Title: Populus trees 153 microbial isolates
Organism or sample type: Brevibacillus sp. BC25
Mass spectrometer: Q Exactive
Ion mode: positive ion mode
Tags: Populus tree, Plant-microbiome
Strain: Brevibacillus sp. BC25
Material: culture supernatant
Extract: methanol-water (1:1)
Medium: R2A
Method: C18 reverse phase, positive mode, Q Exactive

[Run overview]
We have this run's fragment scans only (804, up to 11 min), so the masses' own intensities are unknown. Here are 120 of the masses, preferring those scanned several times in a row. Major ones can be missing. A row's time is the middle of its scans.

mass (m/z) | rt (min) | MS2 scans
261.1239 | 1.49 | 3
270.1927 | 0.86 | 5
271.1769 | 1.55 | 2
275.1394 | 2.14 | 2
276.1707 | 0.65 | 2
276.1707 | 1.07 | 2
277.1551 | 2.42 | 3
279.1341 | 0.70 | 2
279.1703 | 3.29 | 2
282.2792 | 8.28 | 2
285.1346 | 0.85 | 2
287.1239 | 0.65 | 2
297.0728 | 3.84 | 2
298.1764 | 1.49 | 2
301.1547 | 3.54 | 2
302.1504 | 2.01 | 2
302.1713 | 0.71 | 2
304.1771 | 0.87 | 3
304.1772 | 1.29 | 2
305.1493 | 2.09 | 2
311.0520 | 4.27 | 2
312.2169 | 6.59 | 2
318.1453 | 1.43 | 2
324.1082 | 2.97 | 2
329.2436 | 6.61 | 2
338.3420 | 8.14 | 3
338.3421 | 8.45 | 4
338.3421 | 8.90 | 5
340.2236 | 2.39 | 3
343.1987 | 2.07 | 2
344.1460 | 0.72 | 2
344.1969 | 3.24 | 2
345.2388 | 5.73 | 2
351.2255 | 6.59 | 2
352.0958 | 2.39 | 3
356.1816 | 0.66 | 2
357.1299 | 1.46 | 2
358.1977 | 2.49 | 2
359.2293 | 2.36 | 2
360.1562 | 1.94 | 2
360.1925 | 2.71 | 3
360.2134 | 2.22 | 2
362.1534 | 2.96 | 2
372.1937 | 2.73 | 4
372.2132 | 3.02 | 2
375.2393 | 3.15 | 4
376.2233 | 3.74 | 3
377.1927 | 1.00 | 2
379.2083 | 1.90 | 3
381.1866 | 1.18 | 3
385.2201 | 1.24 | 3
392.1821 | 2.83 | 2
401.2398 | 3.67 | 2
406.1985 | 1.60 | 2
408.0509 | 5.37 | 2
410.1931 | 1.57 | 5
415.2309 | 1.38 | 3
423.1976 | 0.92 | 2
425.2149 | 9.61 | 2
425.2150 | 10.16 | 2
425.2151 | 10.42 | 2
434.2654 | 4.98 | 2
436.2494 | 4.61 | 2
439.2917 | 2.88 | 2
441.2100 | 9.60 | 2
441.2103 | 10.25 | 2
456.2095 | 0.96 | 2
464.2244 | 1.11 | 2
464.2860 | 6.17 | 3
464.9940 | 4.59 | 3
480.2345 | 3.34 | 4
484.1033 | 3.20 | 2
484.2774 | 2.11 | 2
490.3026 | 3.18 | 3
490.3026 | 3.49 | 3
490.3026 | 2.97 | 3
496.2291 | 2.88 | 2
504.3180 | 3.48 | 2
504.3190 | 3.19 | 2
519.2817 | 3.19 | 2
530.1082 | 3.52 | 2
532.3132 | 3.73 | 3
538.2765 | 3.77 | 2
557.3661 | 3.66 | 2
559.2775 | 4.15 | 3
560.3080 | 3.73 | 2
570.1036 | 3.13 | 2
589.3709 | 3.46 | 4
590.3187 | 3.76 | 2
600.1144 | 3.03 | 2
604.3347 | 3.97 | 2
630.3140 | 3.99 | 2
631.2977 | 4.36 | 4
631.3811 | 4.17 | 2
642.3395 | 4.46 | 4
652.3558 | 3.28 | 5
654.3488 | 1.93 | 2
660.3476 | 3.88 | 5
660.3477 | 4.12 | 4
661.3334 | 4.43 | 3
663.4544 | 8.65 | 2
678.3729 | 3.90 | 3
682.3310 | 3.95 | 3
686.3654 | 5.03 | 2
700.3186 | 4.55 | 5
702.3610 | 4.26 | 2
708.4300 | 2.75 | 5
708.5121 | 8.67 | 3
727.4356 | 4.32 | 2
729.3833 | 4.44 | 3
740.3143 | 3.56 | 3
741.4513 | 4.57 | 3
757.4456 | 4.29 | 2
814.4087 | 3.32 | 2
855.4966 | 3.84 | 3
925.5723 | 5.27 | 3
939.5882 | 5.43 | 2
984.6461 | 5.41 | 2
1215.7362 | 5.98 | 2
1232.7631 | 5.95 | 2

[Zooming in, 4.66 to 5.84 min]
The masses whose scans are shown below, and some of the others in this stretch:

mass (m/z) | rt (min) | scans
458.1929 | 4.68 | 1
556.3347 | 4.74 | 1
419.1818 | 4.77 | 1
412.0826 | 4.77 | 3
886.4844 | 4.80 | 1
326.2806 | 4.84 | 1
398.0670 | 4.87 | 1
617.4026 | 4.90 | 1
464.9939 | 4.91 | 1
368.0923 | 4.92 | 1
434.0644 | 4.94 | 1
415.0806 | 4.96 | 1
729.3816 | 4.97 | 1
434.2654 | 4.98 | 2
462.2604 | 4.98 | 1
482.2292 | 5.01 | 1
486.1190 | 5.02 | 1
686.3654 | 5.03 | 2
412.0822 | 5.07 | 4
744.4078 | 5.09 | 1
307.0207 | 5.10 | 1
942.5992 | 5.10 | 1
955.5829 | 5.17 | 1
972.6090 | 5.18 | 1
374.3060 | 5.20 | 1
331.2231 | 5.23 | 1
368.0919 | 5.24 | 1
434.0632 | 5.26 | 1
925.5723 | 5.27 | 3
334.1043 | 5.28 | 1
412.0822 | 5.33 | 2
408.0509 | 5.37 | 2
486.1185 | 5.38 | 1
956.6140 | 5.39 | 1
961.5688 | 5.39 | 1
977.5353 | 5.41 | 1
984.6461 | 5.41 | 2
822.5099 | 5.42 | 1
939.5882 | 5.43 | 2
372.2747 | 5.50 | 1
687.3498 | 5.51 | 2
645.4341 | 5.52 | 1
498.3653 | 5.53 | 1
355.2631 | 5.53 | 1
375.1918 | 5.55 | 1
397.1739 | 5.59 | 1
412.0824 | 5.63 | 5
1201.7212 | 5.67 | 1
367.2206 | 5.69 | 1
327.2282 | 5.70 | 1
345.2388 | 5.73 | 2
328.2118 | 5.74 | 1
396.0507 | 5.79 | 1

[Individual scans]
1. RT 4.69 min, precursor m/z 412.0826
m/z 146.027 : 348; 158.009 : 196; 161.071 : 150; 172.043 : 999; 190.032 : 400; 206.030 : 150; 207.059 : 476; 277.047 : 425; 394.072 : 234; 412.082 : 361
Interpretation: Likely formula C17H21N3O3S3 ([M+H]+, ion C17H22N3O3S3+). (p = 0.94). Class: Carboxylic acids and derivatives.
Candidates for C17H21N3O3S3 [M+H]+, with the chance of each:
- CN1C(C(=O)O)CSC1C1CSC(C2CSC(c3ccccc3O)=N2)N1 (in silico), p=0.05
- CC1(C(=O)O)CSC(C2CSC(C3CSC(c4ccccc4O)=N3)N2)N1 (in silico), p=0.05
- other, p=0.90
Fragment ions:
- 146.027 C5H8NO2S+
- 158.009 C6H8NS2+
- 161.071 C9H9N2O+
- 172.043 C7H10NO2S+
- 190.032 C10H8NOS+
- 206.030 C7H12NO2S2+
- 207.059 C10H11N2OS+
- 277.047 C13H13N2OS2+
- 394.072 C17H20N3O2S3+ loss of H2O
- 412.082 precursor

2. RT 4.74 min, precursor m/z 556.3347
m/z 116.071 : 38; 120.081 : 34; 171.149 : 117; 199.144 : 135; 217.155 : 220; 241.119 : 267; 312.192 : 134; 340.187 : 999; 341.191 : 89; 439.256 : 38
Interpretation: Best ion formula, uncertain: C26H46N5O8+. (p = 0.57).
Fragment ions:
- 171.149 C9H19N2O+
- 199.144 C10H19N2O2+
- 217.155 C10H21N2O3+
- 241.119 C11H17N2O4+
- 312.192 C15H26N3O4+
- 340.187 C16H26N3O5+

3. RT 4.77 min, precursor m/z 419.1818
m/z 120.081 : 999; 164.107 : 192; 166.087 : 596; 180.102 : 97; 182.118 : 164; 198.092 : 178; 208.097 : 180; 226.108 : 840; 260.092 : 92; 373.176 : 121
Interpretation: Likely formula C21H26N2O7 ([M+H]+, ion C21H27N2O7+). (p = 0.86). Class: Carboxylic acids and derivatives.
Fragment ions:
- 164.107 C10H14NO+
- 166.087 C9H12NO2+
- 180.102 C10H14NO2+
- 182.118 C10H16NO2+
- 198.092 C13H12NO+
- 208.097 C11H14NO3+
- 226.108 C11H16NO4+
- 260.092 C14H14NO4+
- 373.176 C20H25N2O5+ loss of CH2O2

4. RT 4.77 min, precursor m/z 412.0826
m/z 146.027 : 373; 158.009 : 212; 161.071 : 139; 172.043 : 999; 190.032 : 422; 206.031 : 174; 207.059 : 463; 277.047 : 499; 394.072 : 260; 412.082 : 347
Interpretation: Likely formula C17H21N3O3S3 ([M+H]+, ion C17H22N3O3S3+). (p = 0.94). Class: Carboxylic acids and derivatives.
Candidates for C17H21N3O3S3 [M+H]+, with the chance of each:
- CN1C(C(=O)O)CSC1C1CSC(C2CSC(c3ccccc3O)=N2)N1 (in silico), p=0.05
- CC1(C(=O)O)CSC(C2CSC(C3CSC(c4ccccc4O)=N3)N2)N1 (in silico), p=0.05
- other, p=0.90
Fragment ions:
- 146.027 C5H8NO2S+
- 158.009 C6H8NS2+
- 161.071 C9H9N2O+
- 172.043 C7H10NO2S+
- 190.032 C10H8NOS+
- 206.031 C7H12NO2S2+
- 207.059 C10H11N2OS+
- 277.047 C13H13N2OS2+
- 394.072 C17H20N3O2S3+ loss of H2O
- 412.082 precursor

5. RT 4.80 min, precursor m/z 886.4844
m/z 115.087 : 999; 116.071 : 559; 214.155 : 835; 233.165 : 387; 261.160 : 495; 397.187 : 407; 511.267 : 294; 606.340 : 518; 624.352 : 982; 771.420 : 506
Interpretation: Fragments with one fitting formula: 116.071 C5H10NO2+, 115.087 C5H11N2O+.

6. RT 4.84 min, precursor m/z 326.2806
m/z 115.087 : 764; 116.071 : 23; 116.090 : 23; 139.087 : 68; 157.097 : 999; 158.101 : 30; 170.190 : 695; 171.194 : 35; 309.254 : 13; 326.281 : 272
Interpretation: The ion is C18H36N3O2+. (p = 0.94).
Fragment ions:
- 115.087 C5H11N2O+
- 139.087 C7H11N2O+
- 157.097 C7H13N2O2+
- 170.190 C11H24N+
- 326.281 precursor

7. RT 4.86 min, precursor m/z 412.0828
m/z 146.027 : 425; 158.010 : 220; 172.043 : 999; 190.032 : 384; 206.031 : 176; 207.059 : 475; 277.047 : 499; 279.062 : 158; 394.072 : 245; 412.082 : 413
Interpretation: Likely formula C17H21N3O3S3 ([M+H]+, ion C17H22N3O3S3+). (p = 0.94). Class: Carboxylic acids and derivatives.
Candidates for C17H21N3O3S3 [M+H]+, with the chance of each:
- CN1C(C(=O)O)CSC1C1CSC(C2CSC(c3ccccc3O)=N2)N1 (in silico), p=0.05
- CC1(C(=O)O)CSC(C2CSC(C3CSC(c4ccccc4O)=N3)N2)N1 (in silico), p=0.05
- other, p=0.90
Fragment ions:
- 146.027 C5H8NO2S+
- 158.010 C6H8NS2+
- 172.043 C7H10NO2S+
- 190.032 C10H8NOS+
- 206.031 C7H12NO2S2+
- 207.059 C10H11N2OS+
- 277.047 C13H13N2OS2+
- 279.062 C13H15N2OS2+
- 394.072 C17H20N3O2S3+ loss of H2O
- 412.082 precursor

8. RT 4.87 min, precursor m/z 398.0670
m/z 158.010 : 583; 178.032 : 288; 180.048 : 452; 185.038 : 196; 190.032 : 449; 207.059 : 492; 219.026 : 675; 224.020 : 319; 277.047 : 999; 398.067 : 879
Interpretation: Best ion formula, uncertain: C16H20N3O3S3+. (p = 0.54).
Fragment ions:
- 158.010 C6H8NS2+
- 178.032 C9H8NOS+
- 180.048 C9H10NOS+
- 190.032 C10H8NOS+
- 207.059 C10H11N2OS+
- 224.020 C10H10NOS2+
- 277.047 C13H13N2OS2+
- 398.067 precursor

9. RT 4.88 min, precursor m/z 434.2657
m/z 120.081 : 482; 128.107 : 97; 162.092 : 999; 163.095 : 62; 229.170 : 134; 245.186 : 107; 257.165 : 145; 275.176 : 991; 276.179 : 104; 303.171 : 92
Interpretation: Likely formula C23H35N3O5 ([M+H]+, ion C23H36N3O5+). (p = 0.99).
Fragment ions:
- 128.107 C7H14NO+
- 162.092 C10H12NO+
- 229.170 C15H21N2+
- 245.186 C12H25N2O3+
- 257.165 C16H21N2O+
- 275.176 C16H23N2O2+
- 303.171 C17H23N2O3+

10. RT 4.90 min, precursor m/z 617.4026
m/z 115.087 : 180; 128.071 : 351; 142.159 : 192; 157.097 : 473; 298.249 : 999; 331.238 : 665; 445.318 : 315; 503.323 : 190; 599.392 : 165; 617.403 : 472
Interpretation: Likely formula C32H52N6O6 ([M+H]+, ion C32H53N6O6+). (p = 0.98).
Fragment ions:
- 115.087 C5H11N2O+
- 128.071 C6H10NO2+
- 142.159 C9H20N+
- 157.097 C7H13N2O2+
- 298.249 C16H32N3O2+
- 331.238 C20H31N2O2+
- 445.318 C25H41N4O3+
- 503.323 C27H43N4O5+
- 599.392 C32H51N6O5+ loss of H2O
- 617.403 precursor

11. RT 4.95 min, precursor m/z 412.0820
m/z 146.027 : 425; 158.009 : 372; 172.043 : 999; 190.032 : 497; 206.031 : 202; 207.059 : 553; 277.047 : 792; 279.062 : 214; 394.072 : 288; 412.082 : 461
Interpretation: Likely formula C17H21N3O3S3 ([M+H]+, ion C17H22N3O3S3+). (p = 0.94). Class: Carboxylic acids and derivatives.
Candidates for C17H21N3O3S3 [M+H]+, with the chance of each:
- CN1C(C(=O)O)CSC1C1CSC(C2CSC(c3ccccc3O)=N2)N1 (in silico), p=0.05
- CC1(C(=O)O)CSC(C2CSC(C3CSC(c4ccccc4O)=N3)N2)N1 (in silico), p=0.05
- other, p=0.90
Fragment ions:
- 146.027 C5H8NO2S+
- 158.009 C6H8NS2+
- 172.043 C7H10NO2S+
- 190.032 C10H8NOS+
- 206.031 C7H12NO2S2+
- 207.059 C10H11N2OS+
- 277.047 C13H13N2OS2+
- 279.062 C13H15N2OS2+
- 394.072 C17H20N3O2S3+ loss of H2O
- 412.082 precursor

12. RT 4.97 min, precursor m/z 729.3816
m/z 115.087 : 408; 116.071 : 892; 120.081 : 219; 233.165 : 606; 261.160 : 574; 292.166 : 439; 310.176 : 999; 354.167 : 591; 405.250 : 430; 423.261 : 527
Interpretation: Fragments with one fitting formula: 116.071 C5H10NO2+, 115.087 C5H11N2O+.

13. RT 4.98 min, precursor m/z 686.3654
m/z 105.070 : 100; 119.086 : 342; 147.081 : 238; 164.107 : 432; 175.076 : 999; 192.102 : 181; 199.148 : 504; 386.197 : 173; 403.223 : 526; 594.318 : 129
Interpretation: Best ion formula, uncertain: C36H52N3O10+. (p = 0.56).
Fragment ions:
- 105.070 C8H9+
- 119.086 C9H11+
- 147.081 C10H11O+
- 164.107 C10H14NO+
- 175.076 C11H11O2+
- 192.102 C11H14NO2+
- 199.148 C15H19+
- 386.197 C22H28NO5+
- 403.223 C22H31N2O5+
- 594.318 C33H44N3O7+ loss of C3H8O3

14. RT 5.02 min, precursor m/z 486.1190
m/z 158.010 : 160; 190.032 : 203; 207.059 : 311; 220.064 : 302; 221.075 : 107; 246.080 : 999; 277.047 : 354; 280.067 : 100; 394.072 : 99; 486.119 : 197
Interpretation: Unassigned.

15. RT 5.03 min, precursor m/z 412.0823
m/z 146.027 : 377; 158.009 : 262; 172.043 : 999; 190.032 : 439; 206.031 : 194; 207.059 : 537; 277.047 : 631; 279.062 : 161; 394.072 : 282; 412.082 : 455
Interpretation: Likely formula C17H21N3O3S3 ([M+H]+, ion C17H22N3O3S3+). (p = 0.94). Class: Carboxylic acids and derivatives.
Candidates for C17H21N3O3S3 [M+H]+, with the chance of each:
- CN1C(C(=O)O)CSC1C1CSC(C2CSC(c3ccccc3O)=N2)N1 (in silico), p=0.05
- CC1(C(=O)O)CSC(C2CSC(C3CSC(c4ccccc4O)=N3)N2)N1 (in silico), p=0.05
- other, p=0.90
Fragment ions:
- 146.027 C5H8NO2S+
- 158.009 C6H8NS2+
- 172.043 C7H10NO2S+
- 190.032 C10H8NOS+
- 206.031 C7H12NO2S2+
- 207.059 C10H11N2OS+
- 277.047 C13H13N2OS2+
- 279.062 C13H15N2OS2+
- 394.072 C17H20N3O2S3+ loss of H2O
- 412.082 precursor

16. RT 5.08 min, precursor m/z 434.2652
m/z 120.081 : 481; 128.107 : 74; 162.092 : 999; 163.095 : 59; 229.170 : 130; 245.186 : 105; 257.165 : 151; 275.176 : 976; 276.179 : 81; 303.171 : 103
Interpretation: Likely formula C23H35N3O5 ([M+H]+, ion C23H36N3O5+). (p = 0.99).
Fragment ions:
- 128.107 C7H14NO+
- 162.092 C10H12NO+
- 229.170 C15H21N2+
- 245.186 C12H25N2O3+
- 257.165 C16H21N2O+
- 275.176 C16H23N2O2+
- 303.171 C17H23N2O3+

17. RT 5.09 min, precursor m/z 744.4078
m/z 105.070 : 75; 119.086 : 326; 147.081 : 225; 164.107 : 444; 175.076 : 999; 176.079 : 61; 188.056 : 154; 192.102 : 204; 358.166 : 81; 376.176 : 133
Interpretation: Fragments with one fitting formula: 164.107 C10H14NO+, 119.086 C9H11+, 105.070 C8H9+.

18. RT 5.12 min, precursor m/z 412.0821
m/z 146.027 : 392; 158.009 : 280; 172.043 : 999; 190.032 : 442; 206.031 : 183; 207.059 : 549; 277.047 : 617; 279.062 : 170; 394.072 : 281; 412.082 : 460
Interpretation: Likely formula C17H21N3O3S3 ([M+H]+, ion C17H22N3O3S3+). (p = 0.94). Class: Carboxylic acids and derivatives.
Candidates for C17H21N3O3S3 [M+H]+, with the chance of each:
- CN1C(C(=O)O)CSC1C1CSC(C2CSC(c3ccccc3O)=N2)N1 (in silico), p=0.05
- CC1(C(=O)O)CSC(C2CSC(C3CSC(c4ccccc4O)=N3)N2)N1 (in silico), p=0.05
- other, p=0.90
Fragment ions:
- 146.027 C5H8NO2S+
- 158.009 C6H8NS2+
- 172.043 C7H10NO2S+
- 190.032 C10H8NOS+
- 206.031 C7H12NO2S2+
- 207.059 C10H11N2OS+
- 277.047 C13H13N2OS2+
- 279.062 C13H15N2OS2+
- 394.072 C17H20N3O2S3+ loss of H2O
- 412.082 precursor

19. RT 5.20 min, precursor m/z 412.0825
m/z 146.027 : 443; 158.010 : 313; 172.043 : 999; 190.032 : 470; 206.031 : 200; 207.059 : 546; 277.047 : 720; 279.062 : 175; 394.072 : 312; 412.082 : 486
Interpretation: Likely formula C17H21N3O3S3 ([M+H]+, ion C17H22N3O3S3+). (p = 0.94).
Candidates for C17H21N3O3S3 [M+H]+, with the chance of each:
- CN1C(C(=O)O)CSC1C1CSC(C2CSC(c3ccccc3O)=N2)N1 (in silico), p=0.05
- CC1(C(=O)O)CSC(C2CSC(C3CSC(c4ccccc4O)=N3)N2)N1 (in silico), p=0.05
- other, p=0.90
Fragment ions:
- 146.027 C5H8NO2S+
- 158.010 C6H8NS2+
- 172.043 C7H10NO2S+
- 190.032 C10H8NOS+
- 206.031 C7H12NO2S2+
- 207.059 C10H11N2OS+
- 277.047 C13H13N2OS2+
- 279.062 C13H15N2OS2+
- 394.072 C17H20N3O2S3+ loss of H2O
- 412.082 precursor

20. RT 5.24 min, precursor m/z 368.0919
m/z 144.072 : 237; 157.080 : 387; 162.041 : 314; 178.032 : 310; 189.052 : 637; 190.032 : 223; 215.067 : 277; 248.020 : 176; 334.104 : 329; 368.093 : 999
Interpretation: Losses from the precursor: H2S to 334.104. Fragments with one fitting formula: 162.041 C6H4N5O+.

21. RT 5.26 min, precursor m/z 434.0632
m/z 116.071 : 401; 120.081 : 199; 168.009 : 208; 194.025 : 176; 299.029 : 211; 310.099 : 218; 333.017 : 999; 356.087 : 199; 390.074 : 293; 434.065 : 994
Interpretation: Likely formula C17H21N3O3S3 ([M+Na]+, ion C17H21N3NaO3S3+). (p = 0.86). Class: Carboxylic acids and derivatives. Another ion of the same compound would help confirm this.
Fragment ions:
- 116.071 C5H10NO2+
- 194.025 C7H9NNaO2S+
- 299.029 C13H12N2NaOS2+
- 310.099 C15H17N3NaOS+
- 333.017 C13H14N2NaOS3+
- 356.087 C16H19N3NaOS2+ loss of CH2O2S
- 390.074 C16H21N3NaOS3+ loss of CO2
- 434.065 precursor

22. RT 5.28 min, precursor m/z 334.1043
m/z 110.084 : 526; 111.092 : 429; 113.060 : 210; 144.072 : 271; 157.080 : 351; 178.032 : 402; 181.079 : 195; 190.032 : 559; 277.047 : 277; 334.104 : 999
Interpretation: Candidate ion formulas, none certain: C16H20N3OS2+ 0.62. The first would be C16H19N3OS2 as [M+H]+. Under C16H20N3OS2+: fragment formulas: 277.047 C13H13N2OS2+, 190.032 C10H8NOS+, 181.079 C9H13N2S+, 178.032 C9H8NOS+, 157.080 C7H13N2S+, 111.092 C6H11N2+.

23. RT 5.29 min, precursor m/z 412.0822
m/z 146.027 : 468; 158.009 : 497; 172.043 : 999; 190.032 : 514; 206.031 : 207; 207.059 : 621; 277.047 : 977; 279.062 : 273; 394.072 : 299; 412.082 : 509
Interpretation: Likely formula C17H21N3O3S3 ([M+H]+, ion C17H22N3O3S3+). (p = 0.94). Class: Carboxylic acids and derivatives.
Candidates for C17H21N3O3S3 [M+H]+, with the chance of each:
- CN1C(C(=O)O)CSC1C1CSC(C2CSC(c3ccccc3O)=N2)N1 (in silico), p=0.05
- CC1(C(=O)O)CSC(C2CSC(C3CSC(c4ccccc4O)=N3)N2)N1 (in silico), p=0.05
- other, p=0.90
Fragment ions:
- 146.027 C5H8NO2S+
- 158.009 C6H8NS2+
- 172.043 C7H10NO2S+
- 190.032 C10H8NOS+
- 206.031 C7H12NO2S2+
- 207.059 C10H11N2OS+
- 277.047 C13H13N2OS2+
- 279.062 C13H15N2OS2+
- 394.072 C17H20N3O2S3+ loss of H2O
- 412.082 precursor

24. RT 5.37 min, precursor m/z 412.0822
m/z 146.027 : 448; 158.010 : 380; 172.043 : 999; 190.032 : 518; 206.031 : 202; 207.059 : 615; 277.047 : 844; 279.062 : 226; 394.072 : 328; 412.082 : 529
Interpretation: Likely formula C17H21N3O3S3 ([M+H]+, ion C17H22N3O3S3+). (p = 0.94).
Candidates for C17H21N3O3S3 [M+H]+, with the chance of each:
- CN1C(C(=O)O)CSC1C1CSC(C2CSC(c3ccccc3O)=N2)N1 (in silico), p=0.05
- CC1(C(=O)O)CSC(C2CSC(C3CSC(c4ccccc4O)=N3)N2)N1 (in silico), p=0.05
- other, p=0.90
Fragment ions:
- 146.027 C5H8NO2S+
- 158.010 C6H8NS2+
- 172.043 C7H10NO2S+
- 190.032 C10H8NOS+
- 206.031 C7H12NO2S2+
- 207.059 C10H11N2OS+
- 277.047 C13H13N2OS2+
- 279.062 C13H15N2OS2+
- 394.072 C17H20N3O2S3+ loss of H2O
- 412.082 precursor

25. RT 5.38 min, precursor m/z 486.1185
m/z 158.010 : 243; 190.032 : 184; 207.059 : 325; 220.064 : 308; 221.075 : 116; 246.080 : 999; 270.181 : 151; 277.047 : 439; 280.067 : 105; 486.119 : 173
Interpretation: Candidate ion formulas, none certain: C19H24N3O10S+ 0.22.

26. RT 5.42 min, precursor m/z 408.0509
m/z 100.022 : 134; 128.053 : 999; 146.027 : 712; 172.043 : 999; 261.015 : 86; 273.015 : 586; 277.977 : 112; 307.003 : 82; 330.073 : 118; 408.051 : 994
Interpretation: Candidate ion formulas, none certain: C16H14N3O8S+ 0.23.

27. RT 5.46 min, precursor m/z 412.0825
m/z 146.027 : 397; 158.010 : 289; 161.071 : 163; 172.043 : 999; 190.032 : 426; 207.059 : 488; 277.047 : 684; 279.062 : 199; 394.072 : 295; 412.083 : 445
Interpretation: Likely formula C17H21N3O3S3 ([M+H]+, ion C17H22N3O3S3+). (p = 0.94). Class: Carboxylic acids and derivatives.
Candidates for C17H21N3O3S3 [M+H]+, with the chance of each:
- CN1C(C(=O)O)CSC1C1CSC(C2CSC(c3ccccc3O)=N2)N1 (in silico), p=0.05
- CC1(C(=O)O)CSC(C2CSC(C3CSC(c4ccccc4O)=N3)N2)N1 (in silico), p=0.05
- other, p=0.90
Fragment ions:
- 146.027 C5H8NO2S+
- 158.010 C6H8NS2+
- 161.071 C9H9N2O+
- 172.043 C7H10NO2S+
- 190.032 C10H8NOS+
- 207.059 C10H11N2OS+
- 277.047 C13H13N2OS2+
- 279.062 C13H15N2OS2+
- 394.072 C17H20N3O2S3+ loss of H2O
- 412.083 precursor

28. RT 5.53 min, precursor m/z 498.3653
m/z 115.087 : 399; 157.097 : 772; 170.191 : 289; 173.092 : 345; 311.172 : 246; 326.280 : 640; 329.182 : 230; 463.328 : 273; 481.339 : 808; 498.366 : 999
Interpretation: Best ion formula, uncertain: C25H48N5O5+. (p = 0.81).
Fragment ions:
- 115.087 C5H11N2O+
- 157.097 C7H13N2O2+
- 170.191 C11H24N+
- 173.092 C7H13N2O3+
- 311.172 C14H23N4O4+
- 326.280 C18H36N3O2+
- 329.182 C14H25N4O5+
- 463.328 C25H43N4O4+ loss of H2O + NH3
- 481.339 C25H45N4O5+ loss of NH3
- 498.366 precursor

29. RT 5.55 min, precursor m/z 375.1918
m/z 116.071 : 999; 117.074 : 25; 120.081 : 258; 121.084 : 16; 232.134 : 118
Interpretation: Likely formula C20H26N2O5 ([M+H]+, ion C20H27N2O5+). (p = 0.90). Class: Carboxylic acids and derivatives.
Candidates for C20H26N2O5 [M+H]+, with the chance of each:
- CC(C)CC(=O)C(=O)NC(Cc1ccccc1)C(=O)N1CCCC1C(=O)O (in silico), p=0.07
- CCC(C)C(=O)C(=O)NC(Cc1ccccc1)C(=O)N1CCCC1C(=O)O (in silico), p=0.05
- other, p=0.88
Fragment ions:
- 116.071 C5H10NO2+
- 232.134 C14H18NO2+

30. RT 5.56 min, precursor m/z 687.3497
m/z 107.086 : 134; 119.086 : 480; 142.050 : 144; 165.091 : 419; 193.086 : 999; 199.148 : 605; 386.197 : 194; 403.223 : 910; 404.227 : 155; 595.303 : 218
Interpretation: Fragments with one fitting formula: 142.050 C6H8NO3+, 119.086 C9H11+, 107.086 C8H11+. Candidate ion formulas, none certain: C36H51N2O11+ 0.24.

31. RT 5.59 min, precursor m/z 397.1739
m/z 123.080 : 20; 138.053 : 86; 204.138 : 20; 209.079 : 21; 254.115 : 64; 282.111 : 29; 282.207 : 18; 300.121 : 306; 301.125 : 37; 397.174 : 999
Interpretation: Elutes with scan 29, and together they fit one molecule, C20H26N2O5, as [M+H]+ there and [M+Na]+ here. The ion is then C20H26N2NaO5+.
Candidates for C20H26N2O5 [M+Na]+, with the chance of each:
- CC(C)CC(=O)C(=O)NC(Cc1ccccc1)C(=O)N1CCCC1C(=O)O (in silico), p=0.05
- CC(C)CC(NC(=O)C(=O)Cc1ccccc1)C(=O)N1CCCC1C(=O)O (in silico), p=0.03
- CCC(C)C(=O)C(=O)NC(Cc1ccccc1)C(=O)N1CCCC1C(=O)O (in silico), p=0.03
- other, p=0.89
Fragment ions:
- 123.080 C8H11O+
- 138.053 C5H9NNaO2+
- 204.138 C13H18NO+
- 209.079 C9H14NaO4+
- 254.115 C14H17NNaO2+
- 282.111 C15H17NNaO3+
- 300.121 C15H19NNaO4+ loss of C5H7NO
- 397.174 precursor

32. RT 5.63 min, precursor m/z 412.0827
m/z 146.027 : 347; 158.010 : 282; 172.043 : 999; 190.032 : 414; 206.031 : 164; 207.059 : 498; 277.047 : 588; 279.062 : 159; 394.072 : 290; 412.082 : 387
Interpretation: Likely formula C17H21N3O3S3 ([M+H]+, ion C17H22N3O3S3+). (p = 0.94).
Candidates for C17H21N3O3S3 [M+H]+, with the chance of each:
- CN1C(C(=O)O)CSC1C1CSC(C2CSC(c3ccccc3O)=N2)N1 (in silico), p=0.05
- CC1(C(=O)O)CSC(C2CSC(C3CSC(c4ccccc4O)=N3)N2)N1 (in silico), p=0.05
- other, p=0.90
Fragment ions:
- 146.027 C5H8NO2S+
- 158.010 C6H8NS2+
- 172.043 C7H10NO2S+
- 190.032 C10H8NOS+
- 206.031 C7H12NO2S2+
- 207.059 C10H11N2OS+
- 277.047 C13H13N2OS2+
- 279.062 C13H15N2OS2+
- 394.072 C17H20N3O2S3+ loss of H2O
- 412.082 precursor

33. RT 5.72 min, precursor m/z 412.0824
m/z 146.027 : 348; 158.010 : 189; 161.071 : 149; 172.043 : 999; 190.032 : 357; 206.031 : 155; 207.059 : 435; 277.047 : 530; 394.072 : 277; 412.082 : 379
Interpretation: Likely formula C17H21N3O3S3 ([M+H]+, ion C17H22N3O3S3+). (p = 0.94). Class: Carboxylic acids and derivatives.
Candidates for C17H21N3O3S3 [M+H]+, with the chance of each:
- CN1C(C(=O)O)CSC1C1CSC(C2CSC(c3ccccc3O)=N2)N1 (in silico), p=0.05
- CC1(C(=O)O)CSC(C2CSC(C3CSC(c4ccccc4O)=N3)N2)N1 (in silico), p=0.05
- other, p=0.90
Fragment ions:
- 146.027 C5H8NO2S+
- 158.010 C6H8NS2+
- 161.071 C9H9N2O+
- 172.043 C7H10NO2S+
- 190.032 C10H8NOS+
- 206.031 C7H12NO2S2+
- 207.059 C10H11N2OS+
- 277.047 C13H13N2OS2+
- 394.072 C17H20N3O2S3+ loss of H2O
- 412.082 precursor

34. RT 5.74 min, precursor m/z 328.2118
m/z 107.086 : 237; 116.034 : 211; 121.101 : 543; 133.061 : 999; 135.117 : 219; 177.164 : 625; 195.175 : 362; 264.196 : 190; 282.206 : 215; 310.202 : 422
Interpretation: The ion is C17H30NO5+. (p = 0.98).
Fragment ions:
- 107.086 C8H11+
- 116.034 C4H6NO3+
- 121.101 C9H13+
- 135.117 C10H15+
- 177.164 C13H21+
- 195.175 C13H23O+
- 264.196 C16H26NO2+ loss of CH2O2 + H2O
- 282.206 C16H28NO3+ loss of CH2O2
- 310.202 C17H28NO4+ loss of H2O

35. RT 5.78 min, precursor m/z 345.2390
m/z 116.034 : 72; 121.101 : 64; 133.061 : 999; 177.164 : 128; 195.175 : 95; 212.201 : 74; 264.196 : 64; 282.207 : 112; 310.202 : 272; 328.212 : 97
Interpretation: Likely formula C17H32N2O5 ([M+H]+, ion C17H33N2O5+). (p = 1.00). Class: Carboxylic acids and derivatives.
Fragment ions:
- 116.034 C4H6NO3+
- 121.101 C9H13+
- 133.061 C4H9N2O3+
- 177.164 C13H21+
- 195.175 C13H23O+
- 212.201 C13H26NO+
- 264.196 C16H26NO2+
- 282.207 C16H28NO3+ loss of CH5NO2
- 310.202 C17H28NO4+ loss of H2O + NH3
- 328.212 C17H30NO5+ loss of NH3

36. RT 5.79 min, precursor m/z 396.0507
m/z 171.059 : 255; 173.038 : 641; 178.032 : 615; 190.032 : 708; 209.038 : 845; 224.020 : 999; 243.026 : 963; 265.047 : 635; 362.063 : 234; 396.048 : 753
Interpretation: Losses from the precursor: H2S to 362.063.

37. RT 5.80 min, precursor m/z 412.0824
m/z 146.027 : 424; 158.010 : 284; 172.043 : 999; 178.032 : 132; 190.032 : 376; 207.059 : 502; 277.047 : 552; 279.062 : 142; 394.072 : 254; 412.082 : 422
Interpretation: Likely formula C17H21N3O3S3 ([M+H]+, ion C17H22N3O3S3+). (p = 0.94). Class: Carboxylic acids and derivatives.
Candidates for C17H21N3O3S3 [M+H]+, with the chance of each:
- CN1C(C(=O)O)CSC1C1CSC(C2CSC(c3ccccc3O)=N2)N1 (in silico), p=0.05
- CC1(C(=O)O)CSC(C2CSC(C3CSC(c4ccccc4O)=N3)N2)N1 (in silico), p=0.05
- other, p=0.90
Fragment ions:
- 146.027 C5H8NO2S+
- 158.010 C6H8NS2+
- 172.043 C7H10NO2S+
- 178.032 C9H8NOS+
- 190.032 C10H8NOS+
- 207.059 C10H11N2OS+
- 277.047 C13H13N2OS2+
- 279.062 C13H15N2OS2+
- 394.072 C17H20N3O2S3+ loss of H2O
- 412.082 precursor

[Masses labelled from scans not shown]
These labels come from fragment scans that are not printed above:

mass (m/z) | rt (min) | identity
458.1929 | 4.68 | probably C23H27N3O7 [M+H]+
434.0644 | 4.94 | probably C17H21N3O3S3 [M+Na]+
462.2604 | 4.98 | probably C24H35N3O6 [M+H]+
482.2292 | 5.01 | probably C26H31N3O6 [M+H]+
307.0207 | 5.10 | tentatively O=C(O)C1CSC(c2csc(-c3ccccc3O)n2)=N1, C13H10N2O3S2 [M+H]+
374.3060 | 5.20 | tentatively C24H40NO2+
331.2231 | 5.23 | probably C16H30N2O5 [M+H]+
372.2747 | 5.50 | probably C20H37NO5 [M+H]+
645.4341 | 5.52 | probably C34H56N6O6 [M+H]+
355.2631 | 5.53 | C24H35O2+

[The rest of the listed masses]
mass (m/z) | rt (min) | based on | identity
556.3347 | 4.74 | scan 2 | tentatively C26H46N5O8+
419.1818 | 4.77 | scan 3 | probably C21H26N2O7 [M+H]+
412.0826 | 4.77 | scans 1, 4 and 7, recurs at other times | probably C17H21N3O3S3 [M+H]+ (perhaps background, or a peak's tail)
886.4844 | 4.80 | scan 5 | not assigned
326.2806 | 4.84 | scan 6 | C18H36N3O2+
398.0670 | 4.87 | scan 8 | tentatively C16H20N3O3S3+
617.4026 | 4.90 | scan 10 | probably C32H52N6O6 [M+H]+
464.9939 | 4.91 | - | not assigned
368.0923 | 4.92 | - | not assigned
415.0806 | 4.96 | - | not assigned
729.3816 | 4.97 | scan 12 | not assigned
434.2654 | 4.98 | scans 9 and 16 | probably C23H35N3O5 [M+H]+
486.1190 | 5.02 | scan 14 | not assigned
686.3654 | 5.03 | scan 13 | tentatively C36H52N3O10+
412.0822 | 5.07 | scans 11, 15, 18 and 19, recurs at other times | probably C17H21N3O3S3 [M+H]+ (perhaps background, or a peak's tail)
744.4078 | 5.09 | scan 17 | not assigned
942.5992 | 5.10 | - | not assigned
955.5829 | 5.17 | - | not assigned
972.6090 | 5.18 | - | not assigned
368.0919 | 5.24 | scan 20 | not assigned
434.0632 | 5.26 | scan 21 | probably C17H21N3O3S3 [M+Na]+
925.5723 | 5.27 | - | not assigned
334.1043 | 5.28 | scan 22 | not assigned
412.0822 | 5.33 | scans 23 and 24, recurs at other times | probably C17H21N3O3S3 [M+H]+ (perhaps background, or a peak's tail)
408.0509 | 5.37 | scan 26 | not assigned
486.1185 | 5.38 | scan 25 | not assigned
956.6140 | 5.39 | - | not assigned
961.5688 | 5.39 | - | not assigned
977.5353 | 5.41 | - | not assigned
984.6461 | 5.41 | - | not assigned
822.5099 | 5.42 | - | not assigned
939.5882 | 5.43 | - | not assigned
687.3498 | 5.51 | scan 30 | not assigned
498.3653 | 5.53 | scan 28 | tentatively C25H48N5O5+
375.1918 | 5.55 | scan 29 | probably C20H26N2O5 [M+H]+
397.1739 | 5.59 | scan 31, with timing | probably [M+Na]+ of the molecule that gives 375.1918 (C20H26N2O5)
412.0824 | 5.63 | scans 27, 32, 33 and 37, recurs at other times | probably C17H21N3O3S3 [M+H]+ (perhaps background, or a peak's tail)
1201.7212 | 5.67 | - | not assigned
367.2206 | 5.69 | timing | probably [M+Na]+ of the molecule that gives 345.2388 (C17H32N2O5)
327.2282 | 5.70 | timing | probably [M+H-H2O]+ of the molecule that gives 345.2388 (C17H32N2O5)
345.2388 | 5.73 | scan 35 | probably C17H32N2O5 [M+H]+
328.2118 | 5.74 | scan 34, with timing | probably [M+H-NH3]+ of the molecule that gives 345.2388 (C17H32N2O5)
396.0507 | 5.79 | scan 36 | not assigned

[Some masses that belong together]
- At 5.55 min, 2 masses probably come from one molecule, C20H26N2O5: 375.1918 [M+H]+ and 397.1739 [M+Na]+.
- At 5.73 min, 4 masses probably come from one molecule, C17H32N2O5: 345.2388 [M+H]+, 367.2206 [M+Na]+, 327.2282 [M+H-H2O]+ and 328.2118 [M+H-NH3]+.